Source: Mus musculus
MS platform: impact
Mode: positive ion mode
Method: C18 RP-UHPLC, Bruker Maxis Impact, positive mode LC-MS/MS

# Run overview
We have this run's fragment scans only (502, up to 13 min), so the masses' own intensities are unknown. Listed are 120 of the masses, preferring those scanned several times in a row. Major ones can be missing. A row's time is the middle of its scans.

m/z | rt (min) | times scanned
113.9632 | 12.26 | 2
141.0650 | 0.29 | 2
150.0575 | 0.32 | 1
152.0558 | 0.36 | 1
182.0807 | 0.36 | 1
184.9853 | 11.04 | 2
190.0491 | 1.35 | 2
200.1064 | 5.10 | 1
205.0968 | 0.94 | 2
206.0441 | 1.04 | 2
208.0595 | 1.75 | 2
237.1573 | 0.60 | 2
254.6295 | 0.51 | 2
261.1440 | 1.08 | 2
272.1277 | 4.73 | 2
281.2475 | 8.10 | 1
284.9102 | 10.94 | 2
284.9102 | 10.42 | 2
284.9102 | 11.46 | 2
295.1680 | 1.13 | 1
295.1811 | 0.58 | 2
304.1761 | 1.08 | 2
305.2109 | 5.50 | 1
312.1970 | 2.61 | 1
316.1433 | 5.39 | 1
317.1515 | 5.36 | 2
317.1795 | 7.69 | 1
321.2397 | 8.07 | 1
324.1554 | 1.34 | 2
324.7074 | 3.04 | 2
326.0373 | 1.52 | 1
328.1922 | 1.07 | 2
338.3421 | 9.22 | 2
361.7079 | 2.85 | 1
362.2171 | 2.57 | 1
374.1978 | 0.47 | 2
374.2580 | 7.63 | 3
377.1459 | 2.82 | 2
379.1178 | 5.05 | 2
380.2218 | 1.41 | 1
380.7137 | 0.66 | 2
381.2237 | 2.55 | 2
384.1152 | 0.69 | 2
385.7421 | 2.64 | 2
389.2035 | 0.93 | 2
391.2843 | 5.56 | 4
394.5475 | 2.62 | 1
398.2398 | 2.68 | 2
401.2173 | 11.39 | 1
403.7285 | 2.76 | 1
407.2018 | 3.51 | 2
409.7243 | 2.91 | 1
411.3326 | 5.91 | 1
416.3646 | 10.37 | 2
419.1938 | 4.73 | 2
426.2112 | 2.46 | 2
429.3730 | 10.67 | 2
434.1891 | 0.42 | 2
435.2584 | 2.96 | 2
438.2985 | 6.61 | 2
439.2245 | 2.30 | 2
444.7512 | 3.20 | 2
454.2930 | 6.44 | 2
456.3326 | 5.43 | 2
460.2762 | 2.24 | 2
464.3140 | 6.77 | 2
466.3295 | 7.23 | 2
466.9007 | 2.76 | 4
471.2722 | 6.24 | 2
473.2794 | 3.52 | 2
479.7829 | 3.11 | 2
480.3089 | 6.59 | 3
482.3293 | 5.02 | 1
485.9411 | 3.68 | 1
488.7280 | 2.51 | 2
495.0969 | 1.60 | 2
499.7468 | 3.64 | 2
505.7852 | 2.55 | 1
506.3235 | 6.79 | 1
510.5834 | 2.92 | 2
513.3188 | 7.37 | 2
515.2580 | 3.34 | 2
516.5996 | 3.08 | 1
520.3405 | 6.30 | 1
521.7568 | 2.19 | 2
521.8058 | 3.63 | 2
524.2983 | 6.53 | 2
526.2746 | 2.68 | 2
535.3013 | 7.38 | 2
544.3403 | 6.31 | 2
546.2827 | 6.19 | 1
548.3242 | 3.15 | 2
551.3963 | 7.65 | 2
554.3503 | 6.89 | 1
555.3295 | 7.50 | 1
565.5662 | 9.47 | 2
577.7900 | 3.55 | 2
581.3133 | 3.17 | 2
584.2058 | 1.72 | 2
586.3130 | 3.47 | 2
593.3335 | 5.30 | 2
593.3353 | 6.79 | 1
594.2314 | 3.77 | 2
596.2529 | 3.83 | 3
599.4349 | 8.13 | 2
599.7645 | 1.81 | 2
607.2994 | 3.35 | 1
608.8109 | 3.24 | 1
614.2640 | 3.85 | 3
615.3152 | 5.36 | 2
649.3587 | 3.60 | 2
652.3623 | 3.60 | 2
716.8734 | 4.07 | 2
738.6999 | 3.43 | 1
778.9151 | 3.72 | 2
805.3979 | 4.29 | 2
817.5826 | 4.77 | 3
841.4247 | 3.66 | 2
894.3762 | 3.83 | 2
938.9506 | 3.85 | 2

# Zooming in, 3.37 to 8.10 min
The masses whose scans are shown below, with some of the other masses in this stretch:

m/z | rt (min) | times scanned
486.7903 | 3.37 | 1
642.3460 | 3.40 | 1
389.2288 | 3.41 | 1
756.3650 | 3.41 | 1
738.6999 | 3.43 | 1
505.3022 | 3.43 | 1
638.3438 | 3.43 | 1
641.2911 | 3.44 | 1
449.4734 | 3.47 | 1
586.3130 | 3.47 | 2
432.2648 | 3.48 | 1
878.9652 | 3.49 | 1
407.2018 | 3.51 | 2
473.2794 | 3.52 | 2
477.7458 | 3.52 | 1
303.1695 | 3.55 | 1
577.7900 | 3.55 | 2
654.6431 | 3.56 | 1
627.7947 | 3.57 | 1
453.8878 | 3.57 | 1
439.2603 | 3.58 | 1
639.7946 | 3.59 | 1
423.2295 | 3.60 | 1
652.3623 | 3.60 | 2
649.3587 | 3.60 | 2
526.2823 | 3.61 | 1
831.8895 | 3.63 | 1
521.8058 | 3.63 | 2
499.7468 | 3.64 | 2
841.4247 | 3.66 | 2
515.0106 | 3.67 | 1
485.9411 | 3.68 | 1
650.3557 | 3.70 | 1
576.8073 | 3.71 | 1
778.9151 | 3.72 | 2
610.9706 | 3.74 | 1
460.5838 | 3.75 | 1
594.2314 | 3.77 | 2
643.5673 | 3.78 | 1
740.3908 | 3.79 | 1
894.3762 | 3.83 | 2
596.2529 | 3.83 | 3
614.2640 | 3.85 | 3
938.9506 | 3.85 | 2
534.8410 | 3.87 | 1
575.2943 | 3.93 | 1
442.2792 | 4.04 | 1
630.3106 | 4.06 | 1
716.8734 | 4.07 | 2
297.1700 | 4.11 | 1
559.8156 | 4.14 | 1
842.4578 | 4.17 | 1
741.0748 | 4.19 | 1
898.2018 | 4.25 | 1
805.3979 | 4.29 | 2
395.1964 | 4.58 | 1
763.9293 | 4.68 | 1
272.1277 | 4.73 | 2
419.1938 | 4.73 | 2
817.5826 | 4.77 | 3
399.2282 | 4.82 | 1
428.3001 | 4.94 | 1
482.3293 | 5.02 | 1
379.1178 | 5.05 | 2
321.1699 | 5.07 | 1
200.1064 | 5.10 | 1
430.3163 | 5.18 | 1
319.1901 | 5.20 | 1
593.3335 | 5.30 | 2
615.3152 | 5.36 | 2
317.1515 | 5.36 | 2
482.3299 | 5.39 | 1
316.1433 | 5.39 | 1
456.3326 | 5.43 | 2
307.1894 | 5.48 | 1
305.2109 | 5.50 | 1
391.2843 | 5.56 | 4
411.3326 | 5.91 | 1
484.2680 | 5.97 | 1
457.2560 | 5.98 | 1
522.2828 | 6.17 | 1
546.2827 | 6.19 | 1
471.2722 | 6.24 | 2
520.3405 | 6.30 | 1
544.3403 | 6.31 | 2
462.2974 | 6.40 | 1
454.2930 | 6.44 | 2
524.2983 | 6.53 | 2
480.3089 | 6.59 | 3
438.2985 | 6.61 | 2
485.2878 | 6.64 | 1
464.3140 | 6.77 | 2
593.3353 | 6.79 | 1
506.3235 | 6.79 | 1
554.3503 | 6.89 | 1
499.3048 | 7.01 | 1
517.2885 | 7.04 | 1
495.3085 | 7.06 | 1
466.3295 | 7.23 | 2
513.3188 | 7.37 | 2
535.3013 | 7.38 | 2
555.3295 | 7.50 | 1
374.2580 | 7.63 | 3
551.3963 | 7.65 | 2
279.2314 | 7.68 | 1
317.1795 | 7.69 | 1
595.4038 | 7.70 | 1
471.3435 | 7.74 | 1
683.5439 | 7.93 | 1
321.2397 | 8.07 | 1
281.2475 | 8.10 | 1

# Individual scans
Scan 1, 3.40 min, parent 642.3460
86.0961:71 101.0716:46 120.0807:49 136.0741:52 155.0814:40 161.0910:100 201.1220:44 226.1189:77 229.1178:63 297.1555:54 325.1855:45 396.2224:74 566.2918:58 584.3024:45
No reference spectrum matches. No formula scored well. Small ions: 161.0910 C6H13N2O3+, 86.0961 C5H12N+. Often a marker: 86.0961 (leucine or isoleucine immonium); isomers are possible.

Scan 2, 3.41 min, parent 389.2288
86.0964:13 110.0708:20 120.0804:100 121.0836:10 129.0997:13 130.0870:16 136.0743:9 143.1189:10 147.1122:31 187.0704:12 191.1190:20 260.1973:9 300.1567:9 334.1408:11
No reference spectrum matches. No formula scored well. Small ions: 110.0708 C5H8N3+, 86.0964 C5H12N+. Often a marker: 110.0708 (histidine immonium); isomers are possible.

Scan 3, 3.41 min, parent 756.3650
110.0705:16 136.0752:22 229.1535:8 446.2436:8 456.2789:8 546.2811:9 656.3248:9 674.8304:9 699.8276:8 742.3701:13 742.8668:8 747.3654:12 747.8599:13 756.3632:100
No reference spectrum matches. No formula scored well. Small ions: 110.0705 C5H8N3+. Often a marker: 110.0705 (histidine immonium); isomers are possible.

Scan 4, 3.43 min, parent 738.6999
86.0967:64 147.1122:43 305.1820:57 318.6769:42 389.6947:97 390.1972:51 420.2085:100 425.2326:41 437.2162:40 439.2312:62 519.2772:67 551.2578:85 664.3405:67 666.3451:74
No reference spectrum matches. No formula scored well. Small ions: 86.0967 C5H12N+. Often a marker: 86.0967 (leucine or isoleucine immonium); isomers are possible.

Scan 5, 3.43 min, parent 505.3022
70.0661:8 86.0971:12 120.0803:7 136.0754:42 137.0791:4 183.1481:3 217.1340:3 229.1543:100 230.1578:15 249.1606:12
Tentatively CCC(C)C(NC(=O)C1CCCN1C(=O)C(NC(=O)C(N)Cc1ccc(O)cc1)C(C)CC)C(=O)O or a related isomer (C26H40N4O6, [M+H]+). Estimated probability 0.53.
Ranked candidates for C26H40N4O6 [M+H]+: CCC(C)C(NC(=O)C1CCCN1C(=O)C(NC(=O)C(N)Cc1ccc(O)cc1)C(C)CC)C(=O)O, p=38%; CCC(C)C(NC(=O)C1CCCN1C(=O)C(CC(C)C)NC(=O)C(N)Cc1ccc(O)cc1)C(=O)O (in silico), p=3%; CCC(C)C(NC(=O)C(N)Cc1ccc(O)cc1)C(=O)N1CCCC1C(=O)NC(CC(C)C)C(=O)O (in silico), p=3%; something else, p=56%
Peak assignments: 86.0971 C5H12N+; 136.0754 C8H10NO+; 229.1543 C11H21N2O3+

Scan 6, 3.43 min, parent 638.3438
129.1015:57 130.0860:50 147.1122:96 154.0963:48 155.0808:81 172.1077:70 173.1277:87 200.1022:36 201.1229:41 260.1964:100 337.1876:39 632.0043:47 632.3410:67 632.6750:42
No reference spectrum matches. No formula scored well. Small ions: 154.0963 C7H12N3O+, 130.0860 C6H12NO2+.

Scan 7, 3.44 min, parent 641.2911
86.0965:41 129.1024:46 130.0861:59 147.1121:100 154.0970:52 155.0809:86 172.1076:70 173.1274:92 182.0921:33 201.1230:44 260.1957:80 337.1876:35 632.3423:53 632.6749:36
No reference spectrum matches. No formula scored well. Small ions: 130.0861 C6H12NO2+, 86.0965 C5H12N+. Often a marker: 86.0965 (leucine or isoleucine immonium); isomers are possible.

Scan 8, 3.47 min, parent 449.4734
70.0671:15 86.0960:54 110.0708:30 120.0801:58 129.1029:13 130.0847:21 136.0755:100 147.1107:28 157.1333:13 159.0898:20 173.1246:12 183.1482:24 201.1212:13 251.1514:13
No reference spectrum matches. No formula scored well. Small ions: 157.1333 C8H17N2O+, 136.0755 C8H10NO+, 110.0708 C5H8N3+, 86.0960 C5H12N+. Often a marker: 136.0755 (tyrosine immonium), 110.0708 (histidine immonium), 86.0960 (leucine or isoleucine immonium); isomers are possible.

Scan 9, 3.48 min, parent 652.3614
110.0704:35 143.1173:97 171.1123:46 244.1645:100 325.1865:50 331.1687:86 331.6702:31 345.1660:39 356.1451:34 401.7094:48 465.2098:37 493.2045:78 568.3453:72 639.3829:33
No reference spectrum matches. No formula scored well. Small ions: 171.1123 C8H15N2O2+, 110.0704 C5H8N3+. Often a marker: 110.0704 (histidine immonium); isomers are possible.

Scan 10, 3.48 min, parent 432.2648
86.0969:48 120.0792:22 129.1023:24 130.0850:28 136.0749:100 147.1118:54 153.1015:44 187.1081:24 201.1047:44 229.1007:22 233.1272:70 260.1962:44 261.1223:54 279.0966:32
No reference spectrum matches. No formula scored well. Small ions: 86.0969 C5H12N+. Often a marker: 86.0969 (leucine or isoleucine immonium); isomers are possible.

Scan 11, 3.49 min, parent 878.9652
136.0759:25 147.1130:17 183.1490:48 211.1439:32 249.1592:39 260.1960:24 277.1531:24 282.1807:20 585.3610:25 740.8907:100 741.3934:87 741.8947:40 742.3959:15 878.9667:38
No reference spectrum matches. No formula scored well. Small ions: 136.0759 C8H10NO+. Often a marker: 136.0759 (tyrosine immonium); isomers are possible.

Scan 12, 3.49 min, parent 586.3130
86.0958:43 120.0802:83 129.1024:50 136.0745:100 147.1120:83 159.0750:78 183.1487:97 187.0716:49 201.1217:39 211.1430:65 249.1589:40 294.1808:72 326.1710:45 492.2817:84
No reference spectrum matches. No formula scored well. Small ions: 159.0750 C6H11N2O3+, 86.0958 C5H12N+. Often a marker: 86.0958 (leucine or isoleucine immonium); isomers are possible.

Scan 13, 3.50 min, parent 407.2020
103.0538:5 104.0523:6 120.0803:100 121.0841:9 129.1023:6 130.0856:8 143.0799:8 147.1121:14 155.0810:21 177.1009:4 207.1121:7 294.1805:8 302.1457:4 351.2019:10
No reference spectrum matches. No formula scored well. Small ions: 155.0810 C7H11N2O2+, 103.0538 C8H7+.

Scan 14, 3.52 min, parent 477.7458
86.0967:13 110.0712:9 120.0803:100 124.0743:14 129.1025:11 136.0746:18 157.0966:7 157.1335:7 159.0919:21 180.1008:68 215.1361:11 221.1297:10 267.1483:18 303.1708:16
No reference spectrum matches. No formula scored well. Small ions: 157.1335 C8H17N2O+, 157.0966 C7H13N2O2+, 86.0967 C5H12N+.

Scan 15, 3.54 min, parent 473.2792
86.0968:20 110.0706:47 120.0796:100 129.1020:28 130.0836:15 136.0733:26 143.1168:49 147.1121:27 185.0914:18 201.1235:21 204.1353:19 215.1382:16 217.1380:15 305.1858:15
Ion C22H41N4O5S+, likely [M+H]+ of C22H40N4O5S; structure open. This scan alone may not settle the call. Estimated probability 0.81.
Peak assignments: 86.0968 C5H12N+; 110.0706 C5H8N3+; 143.1168 C7H15N2O+; 185.0914 C8H13N2O3+; 201.1235 C9H17N2O3+; 215.1382 C10H19N2O3+; 305.1858 C17H25N2O3+

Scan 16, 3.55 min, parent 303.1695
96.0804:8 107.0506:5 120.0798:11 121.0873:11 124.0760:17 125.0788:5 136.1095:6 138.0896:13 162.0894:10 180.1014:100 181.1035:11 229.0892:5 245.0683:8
Best ion formula, uncertain: C17H23N2O3+. Estimated probability 0.53.
Peak assignments: 96.0804 C6H10N+; 121.0873 C8H11N+•; 124.0760 C7H10NO+ (loss of C10H13NO2); 180.1014 C10H14NO2+ (loss of C7H9NO)

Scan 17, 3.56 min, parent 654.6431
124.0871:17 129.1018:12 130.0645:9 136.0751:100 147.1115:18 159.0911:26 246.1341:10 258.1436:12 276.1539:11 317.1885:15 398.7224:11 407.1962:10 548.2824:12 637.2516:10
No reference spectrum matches. Tentative formulas, best first: C41H84NO4+, score 0.12. Small ions: 159.0911 C10H11N2+, 130.0645 C9H8N+. Often a marker: 159.0911 (tryptophan immonium); isomers are possible.

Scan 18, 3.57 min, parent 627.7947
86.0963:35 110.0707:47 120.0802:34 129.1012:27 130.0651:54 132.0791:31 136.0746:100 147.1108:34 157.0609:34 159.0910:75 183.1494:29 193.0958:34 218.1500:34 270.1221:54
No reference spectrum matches. No formula scored well. Small ions: 159.0910 C10H11N2+, 130.0651 C9H8N+, 110.0707 C5H8N3+, 86.0963 C5H12N+. Often a marker: 159.0910 (tryptophan immonium), 130.0651 (indole methylene), 110.0707 (histidine immonium); isomers are possible.

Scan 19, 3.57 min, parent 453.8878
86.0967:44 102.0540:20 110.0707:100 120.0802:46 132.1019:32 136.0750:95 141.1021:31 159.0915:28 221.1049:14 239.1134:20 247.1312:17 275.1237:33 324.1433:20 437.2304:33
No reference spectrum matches. No formula scored well. Small ions: 159.0915 C10H11N2+, 141.1021 C7H13N2O+, 132.1019 C6H14NO2+, 110.0707 C5H8N3+, 102.0540 C4H8NO2+, 86.0967 C5H12N+. Often a marker: 159.0915 (tryptophan immonium), 110.0707 (histidine immonium), 86.0967 (leucine or isoleucine immonium); isomers are possible.

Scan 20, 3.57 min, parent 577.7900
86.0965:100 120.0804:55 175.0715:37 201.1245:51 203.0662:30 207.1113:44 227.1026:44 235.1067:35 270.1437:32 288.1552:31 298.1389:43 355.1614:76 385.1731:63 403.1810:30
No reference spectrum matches. No formula scored well. Small ions: 86.0965 C5H12N+. Often a marker: 86.0965 (leucine or isoleucine immonium); isomers are possible.

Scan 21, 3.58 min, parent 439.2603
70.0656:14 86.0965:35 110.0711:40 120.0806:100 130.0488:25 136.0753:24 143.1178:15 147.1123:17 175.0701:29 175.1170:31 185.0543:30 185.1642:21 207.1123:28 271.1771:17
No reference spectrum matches. No formula scored well. Small ions: 143.1178 C7H15N2O+, 136.0753 C8H10NO+, 130.0488 C5H8NO3+, 86.0965 C5H12N+, 70.0656 C4H8N+. Often a marker: 136.0753 (tyrosine immonium), 86.0965 (leucine or isoleucine immonium); isomers are possible.

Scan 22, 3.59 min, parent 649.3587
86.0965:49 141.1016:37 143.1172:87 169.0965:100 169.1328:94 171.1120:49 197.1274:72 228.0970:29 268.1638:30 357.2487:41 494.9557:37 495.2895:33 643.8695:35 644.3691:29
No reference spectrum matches. No formula scored well. Small ions: 86.0965 C5H12N+. Often a marker: 86.0965 (leucine or isoleucine immonium); isomers are possible.

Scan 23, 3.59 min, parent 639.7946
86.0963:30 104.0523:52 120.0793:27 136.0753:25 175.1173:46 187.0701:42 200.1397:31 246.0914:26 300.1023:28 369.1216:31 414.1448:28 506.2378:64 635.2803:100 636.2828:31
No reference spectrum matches. No formula scored well. Small ions: 136.0753 C8H10NO+, 86.0963 C5H12N+. Often a marker: 136.0753 (tyrosine immonium), 86.0963 (leucine or isoleucine immonium); isomers are possible.

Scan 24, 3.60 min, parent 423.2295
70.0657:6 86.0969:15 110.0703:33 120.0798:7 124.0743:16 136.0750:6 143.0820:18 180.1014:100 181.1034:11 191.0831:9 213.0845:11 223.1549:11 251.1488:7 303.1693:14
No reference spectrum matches. No formula scored well. Small ions: 110.0703 C5H8N3+, 86.0969 C5H12N+, 70.0657 C4H8N+. Often a marker: 110.0703 (histidine immonium); isomers are possible.

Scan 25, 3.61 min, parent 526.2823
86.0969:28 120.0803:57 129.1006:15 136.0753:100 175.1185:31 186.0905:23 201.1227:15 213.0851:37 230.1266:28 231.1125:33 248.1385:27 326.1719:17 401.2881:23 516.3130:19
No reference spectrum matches. No formula scored well. Small ions: 136.0753 C8H10NO+, 86.0969 C5H12N+. Often a marker: 136.0753 (tyrosine immonium), 86.0969 (leucine or isoleucine immonium); isomers are possible.

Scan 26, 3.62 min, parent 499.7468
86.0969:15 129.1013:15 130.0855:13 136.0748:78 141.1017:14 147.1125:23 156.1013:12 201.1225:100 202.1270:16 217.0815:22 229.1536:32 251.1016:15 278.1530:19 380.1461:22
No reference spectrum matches. No formula scored well. Small ions: 86.0969 C5H12N+. Often a marker: 86.0969 (leucine or isoleucine immonium); isomers are possible.

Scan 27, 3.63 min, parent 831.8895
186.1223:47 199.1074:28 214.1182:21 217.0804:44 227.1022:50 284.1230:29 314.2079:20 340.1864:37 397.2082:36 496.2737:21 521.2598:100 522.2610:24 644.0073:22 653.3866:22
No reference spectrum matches. No formula scored well.

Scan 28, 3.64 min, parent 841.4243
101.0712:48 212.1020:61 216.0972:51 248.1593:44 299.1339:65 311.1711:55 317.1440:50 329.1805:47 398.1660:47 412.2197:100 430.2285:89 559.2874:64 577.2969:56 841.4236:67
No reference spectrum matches. No formula scored well. Small ions: 101.0712 C4H9N2O+.

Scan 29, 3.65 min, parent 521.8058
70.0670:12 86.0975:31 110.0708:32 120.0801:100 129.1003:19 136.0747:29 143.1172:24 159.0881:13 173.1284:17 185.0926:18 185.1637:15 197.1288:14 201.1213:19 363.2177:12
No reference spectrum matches. No formula scored well. Small ions: 110.0708 C5H8N3+. Often a marker: 110.0708 (histidine immonium); isomers are possible.

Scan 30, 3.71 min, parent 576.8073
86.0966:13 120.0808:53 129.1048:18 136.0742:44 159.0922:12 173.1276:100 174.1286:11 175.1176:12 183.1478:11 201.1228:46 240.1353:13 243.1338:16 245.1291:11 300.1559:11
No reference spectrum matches. No formula scored well. Small ions: 86.0966 C5H12N+.

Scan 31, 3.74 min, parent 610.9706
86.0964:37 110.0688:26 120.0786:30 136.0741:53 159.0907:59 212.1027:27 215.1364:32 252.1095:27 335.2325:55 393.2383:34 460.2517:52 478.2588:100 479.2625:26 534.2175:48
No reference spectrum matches. No formula scored well. Small ions: 159.0907 C10H11N2+, 86.0964 C5H12N+. Often a marker: 159.0907 (tryptophan immonium), 86.0964 (leucine or isoleucine immonium); isomers are possible.

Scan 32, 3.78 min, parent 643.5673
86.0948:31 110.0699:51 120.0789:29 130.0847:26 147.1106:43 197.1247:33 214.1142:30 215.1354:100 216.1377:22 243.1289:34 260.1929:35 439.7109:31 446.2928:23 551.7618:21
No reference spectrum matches. No formula scored well.

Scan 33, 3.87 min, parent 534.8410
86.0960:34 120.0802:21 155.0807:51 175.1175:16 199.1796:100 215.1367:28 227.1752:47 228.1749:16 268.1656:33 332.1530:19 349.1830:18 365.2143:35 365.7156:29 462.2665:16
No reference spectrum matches. No formula scored well. Small ions: 86.0960 C5H12N+. Often a marker: 86.0960 (leucine or isoleucine immonium); isomers are possible.

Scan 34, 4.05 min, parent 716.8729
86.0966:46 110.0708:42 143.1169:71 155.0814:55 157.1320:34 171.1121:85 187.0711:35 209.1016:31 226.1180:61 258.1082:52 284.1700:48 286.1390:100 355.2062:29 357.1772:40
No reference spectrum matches. No formula scored well. Small ions: 110.0708 C5H8N3+, 86.0966 C5H12N+. Often a marker: 110.0708 (histidine immonium), 86.0966 (leucine or isoleucine immonium); isomers are possible.

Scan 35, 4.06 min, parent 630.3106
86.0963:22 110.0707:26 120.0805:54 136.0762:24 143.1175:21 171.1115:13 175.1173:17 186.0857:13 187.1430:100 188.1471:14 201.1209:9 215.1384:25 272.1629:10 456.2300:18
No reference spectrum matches. No formula scored well. Small ions: 143.1175 C7H15N2O+, 110.0707 C5H8N3+, 86.0963 C5H12N+. Often a marker: 110.0707 (histidine immonium), 86.0963 (leucine or isoleucine immonium); isomers are possible.

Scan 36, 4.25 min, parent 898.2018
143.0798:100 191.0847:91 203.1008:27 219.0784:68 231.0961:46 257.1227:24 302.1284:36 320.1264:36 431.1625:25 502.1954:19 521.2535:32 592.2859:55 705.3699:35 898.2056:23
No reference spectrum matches. No formula scored well.

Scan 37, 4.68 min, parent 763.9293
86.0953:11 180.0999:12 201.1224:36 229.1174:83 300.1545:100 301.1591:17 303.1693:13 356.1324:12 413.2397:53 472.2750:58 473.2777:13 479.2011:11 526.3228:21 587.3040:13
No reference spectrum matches. No formula scored well. Small ions: 86.0953 C5H12N+.

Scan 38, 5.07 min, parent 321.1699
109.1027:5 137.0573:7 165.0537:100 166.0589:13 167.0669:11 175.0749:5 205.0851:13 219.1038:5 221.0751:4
Ion C18H25O5+, likely [M+H]+ of C18H24O5; structure open. This scan alone may not settle the call. Estimated probability 0.73.
Peak assignments: 165.0537 C9H9O3+ (loss of C9H16O2); 175.0749 C11H11O2+ (loss of C7H14O3); 205.0851 C12H13O3+ (loss of C6H12O2)

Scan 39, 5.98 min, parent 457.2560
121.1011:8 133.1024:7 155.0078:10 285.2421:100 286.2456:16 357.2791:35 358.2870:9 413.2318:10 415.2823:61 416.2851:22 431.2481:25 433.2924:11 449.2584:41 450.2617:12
Probably LPG 14:0, C20H41O9P, as [M+H]+. Much of the strong signal is not assigned to this ion.

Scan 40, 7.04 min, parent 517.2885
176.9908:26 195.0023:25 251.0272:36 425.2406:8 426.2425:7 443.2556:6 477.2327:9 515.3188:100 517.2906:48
Best ion formula, uncertain: C24H47NaO8P+.

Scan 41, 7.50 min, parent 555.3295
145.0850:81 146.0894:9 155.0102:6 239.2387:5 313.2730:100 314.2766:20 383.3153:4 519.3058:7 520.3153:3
Ion C26H52O10P+, likely [M+H]+ of C26H51O10P; structure open. Estimated probability 0.77. Likely class: Glycerophospholipids.
Peak assignments: 145.0850 C7H13O3+; 155.0102 C3H8O5P+; 313.2730 C19H37O3+; 519.3058 C26H48O8P+ (loss of 2 H2O)

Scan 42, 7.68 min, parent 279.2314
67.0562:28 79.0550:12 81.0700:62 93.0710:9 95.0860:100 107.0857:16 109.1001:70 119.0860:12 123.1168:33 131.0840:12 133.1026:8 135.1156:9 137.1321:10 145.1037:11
Probably FA 18:3, C18H30O2, as [M+H]+. Estimated probability 0.81.
Peak assignments: 81.0700 C6H9+ (loss of C12H22O2); 95.0860 C7H11+ (loss of C11H20O2); 107.0857 C8H11+ (loss of C10H20O2); 109.1001 C8H13+ (loss of C10H18O2); 119.0860 C9H11+ (loss of C9H20O2); 123.1168 C9H15+ (loss of C9H16O2); 135.1156 C10H15+ (loss of C8H16O2); 137.1321 C10H17+ (loss of C8H14O2)

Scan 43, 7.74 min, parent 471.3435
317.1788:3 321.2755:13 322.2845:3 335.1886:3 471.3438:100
Best ion formula, uncertain: C28H48NaO4+. Estimated probability 0.51.
Ranked candidates for C28H48O4 [M+Na]+: Typhasterol, CC(C)C(C)C(O)C(O)C(C)C1CCC2C3CC(=O)C4CC(O)CCC4(C)C3CCC12C, p=31%; something else, p=69%
Peak assignments: 321.2755 C19H38NaO2+ (loss of C9H10O2); 471.3438 precursor

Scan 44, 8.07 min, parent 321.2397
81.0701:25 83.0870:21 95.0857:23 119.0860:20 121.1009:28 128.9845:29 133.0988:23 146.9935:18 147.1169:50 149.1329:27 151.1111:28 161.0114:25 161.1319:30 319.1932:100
Best ion formula, uncertain: C18H34NaO3+. This spectrum alone may not be enough to confirm it. Estimated probability 0.52.
Peak assignments: 81.0701 C6H9+; 95.0857 C7H11+; 119.0860 C9H11+; 121.1009 C9H13+; 149.1329 C11H17+; 151.1111 C10H15O+; 161.1319 C12H17+

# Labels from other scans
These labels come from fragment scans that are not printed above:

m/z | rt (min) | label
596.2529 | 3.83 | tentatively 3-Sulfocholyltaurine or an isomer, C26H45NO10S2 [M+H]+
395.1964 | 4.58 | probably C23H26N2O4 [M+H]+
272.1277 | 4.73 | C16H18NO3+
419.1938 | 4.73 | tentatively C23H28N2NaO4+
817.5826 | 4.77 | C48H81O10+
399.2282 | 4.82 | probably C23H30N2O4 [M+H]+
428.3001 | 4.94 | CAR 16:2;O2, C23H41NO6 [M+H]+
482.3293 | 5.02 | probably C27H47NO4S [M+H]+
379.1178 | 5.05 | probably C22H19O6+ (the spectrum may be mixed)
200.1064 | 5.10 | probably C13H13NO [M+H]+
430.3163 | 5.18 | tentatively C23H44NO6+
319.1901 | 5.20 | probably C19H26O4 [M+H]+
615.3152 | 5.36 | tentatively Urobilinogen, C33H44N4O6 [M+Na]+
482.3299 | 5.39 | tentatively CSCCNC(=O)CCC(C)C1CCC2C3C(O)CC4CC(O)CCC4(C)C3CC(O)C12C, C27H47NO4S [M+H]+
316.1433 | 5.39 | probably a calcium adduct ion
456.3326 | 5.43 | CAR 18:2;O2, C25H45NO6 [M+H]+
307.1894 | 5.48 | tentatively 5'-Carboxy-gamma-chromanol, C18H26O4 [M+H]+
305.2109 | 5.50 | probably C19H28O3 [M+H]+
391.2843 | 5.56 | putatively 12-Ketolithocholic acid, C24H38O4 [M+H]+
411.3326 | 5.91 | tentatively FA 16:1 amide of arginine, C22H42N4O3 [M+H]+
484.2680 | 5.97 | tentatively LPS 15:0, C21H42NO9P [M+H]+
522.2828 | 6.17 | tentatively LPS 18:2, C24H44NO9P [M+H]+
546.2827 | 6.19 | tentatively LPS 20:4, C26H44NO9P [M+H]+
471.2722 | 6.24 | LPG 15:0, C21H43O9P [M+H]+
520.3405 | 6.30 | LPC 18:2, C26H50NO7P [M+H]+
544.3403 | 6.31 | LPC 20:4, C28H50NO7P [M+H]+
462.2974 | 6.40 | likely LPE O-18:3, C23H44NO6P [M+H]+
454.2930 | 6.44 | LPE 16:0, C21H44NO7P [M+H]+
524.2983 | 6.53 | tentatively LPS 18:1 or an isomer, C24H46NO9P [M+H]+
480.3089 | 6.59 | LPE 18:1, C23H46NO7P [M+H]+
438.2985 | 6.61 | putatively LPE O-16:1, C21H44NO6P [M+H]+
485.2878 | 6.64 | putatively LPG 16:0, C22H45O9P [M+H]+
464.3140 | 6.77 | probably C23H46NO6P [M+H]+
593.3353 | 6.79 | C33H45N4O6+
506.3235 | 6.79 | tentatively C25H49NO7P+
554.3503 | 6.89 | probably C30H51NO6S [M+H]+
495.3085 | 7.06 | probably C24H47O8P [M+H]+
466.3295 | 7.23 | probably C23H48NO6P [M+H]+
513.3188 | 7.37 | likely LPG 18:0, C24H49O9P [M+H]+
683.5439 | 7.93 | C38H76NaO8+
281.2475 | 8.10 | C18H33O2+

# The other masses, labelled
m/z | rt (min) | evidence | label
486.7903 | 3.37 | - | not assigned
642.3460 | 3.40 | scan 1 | not assigned
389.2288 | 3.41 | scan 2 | not assigned
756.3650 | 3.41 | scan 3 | not assigned
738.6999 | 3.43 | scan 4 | not assigned
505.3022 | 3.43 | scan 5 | tentatively CCC(C)C(NC(=O)C1CCCN1C(=O)C(NC(=O)C(N)Cc1ccc(O)cc1)C(C)CC)C(=O)O or an isomer, C26H40N4O6 [M+H]+
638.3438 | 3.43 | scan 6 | not assigned
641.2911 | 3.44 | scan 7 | not assigned
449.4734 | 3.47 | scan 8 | not assigned
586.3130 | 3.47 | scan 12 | not assigned
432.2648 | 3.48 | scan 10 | not assigned
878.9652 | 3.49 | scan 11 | not assigned
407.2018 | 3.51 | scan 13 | not assigned
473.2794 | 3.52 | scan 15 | probably C22H40N4O5S [M+H]+
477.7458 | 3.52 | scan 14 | not assigned
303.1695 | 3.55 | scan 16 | tentatively C17H23N2O3+
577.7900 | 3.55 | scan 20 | not assigned
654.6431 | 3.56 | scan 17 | not assigned
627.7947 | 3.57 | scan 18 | not assigned
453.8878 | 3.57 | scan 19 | not assigned
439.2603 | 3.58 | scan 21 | not assigned
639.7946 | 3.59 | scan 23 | not assigned
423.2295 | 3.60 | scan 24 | not assigned
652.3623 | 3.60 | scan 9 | not assigned
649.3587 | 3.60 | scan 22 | not assigned
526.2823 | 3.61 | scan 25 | not assigned
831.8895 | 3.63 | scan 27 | not assigned
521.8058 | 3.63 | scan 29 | not assigned
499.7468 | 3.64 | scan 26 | not assigned
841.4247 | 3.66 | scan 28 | not assigned
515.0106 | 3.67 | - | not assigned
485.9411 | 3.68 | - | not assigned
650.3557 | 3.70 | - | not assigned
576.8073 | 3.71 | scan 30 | not assigned
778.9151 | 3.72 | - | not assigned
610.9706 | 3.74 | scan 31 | not assigned
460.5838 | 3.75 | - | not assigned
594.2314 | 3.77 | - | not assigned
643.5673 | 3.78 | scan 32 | not assigned
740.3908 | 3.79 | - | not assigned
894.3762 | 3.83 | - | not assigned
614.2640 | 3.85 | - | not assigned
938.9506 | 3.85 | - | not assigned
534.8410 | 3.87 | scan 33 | not assigned
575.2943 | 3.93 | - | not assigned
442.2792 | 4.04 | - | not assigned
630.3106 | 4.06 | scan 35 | not assigned
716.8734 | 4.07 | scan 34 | not assigned
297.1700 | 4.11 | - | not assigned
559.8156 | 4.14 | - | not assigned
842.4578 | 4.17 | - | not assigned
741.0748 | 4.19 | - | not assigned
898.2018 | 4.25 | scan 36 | not assigned
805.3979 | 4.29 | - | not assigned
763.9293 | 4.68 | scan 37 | not assigned
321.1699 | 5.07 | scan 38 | probably C18H24O5 [M+H]+
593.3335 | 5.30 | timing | probably [M+H]+ of the molecule that gives 615.3152 (tentatively Urobilinogen)
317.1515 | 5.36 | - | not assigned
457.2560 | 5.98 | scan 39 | likely LPG 14:0, C20H41O9P [M+H]+ (the spectrum may be mixed)
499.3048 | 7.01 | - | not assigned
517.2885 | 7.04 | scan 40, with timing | probably [M+Na]+ of the molecule that gives 495.3085 (C24H47O8P)
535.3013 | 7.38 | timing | probably [M+Na]+ of the molecule that gives 513.3188 (likely LPG 18:0)
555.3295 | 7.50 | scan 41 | probably C26H51O10P [M+H]+
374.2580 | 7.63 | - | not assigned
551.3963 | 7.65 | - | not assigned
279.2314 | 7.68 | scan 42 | likely FA 18:3, C18H30O2 [M+H]+
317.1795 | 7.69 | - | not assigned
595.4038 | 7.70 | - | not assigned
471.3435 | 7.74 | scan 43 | tentatively C28H48NaO4+
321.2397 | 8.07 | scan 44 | tentatively C18H34NaO3+

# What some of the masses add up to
- At 5.36 min, 2 masses probably come from one molecule, tentatively Urobilinogen (C33H44N4O6): 615.3152 [M+Na]+ and 593.3335 [M+H]+.
- At 7.06 min, 2 masses probably come from one molecule, C24H47O8P: 495.3085 [M+H]+ and 517.2885 [M+Na]+.
- At 7.37 min, 2 masses probably come from one molecule, likely LPG 18:0 (C24H49O9P): 513.3188 [M+H]+ and 535.3013 [M+Na]+.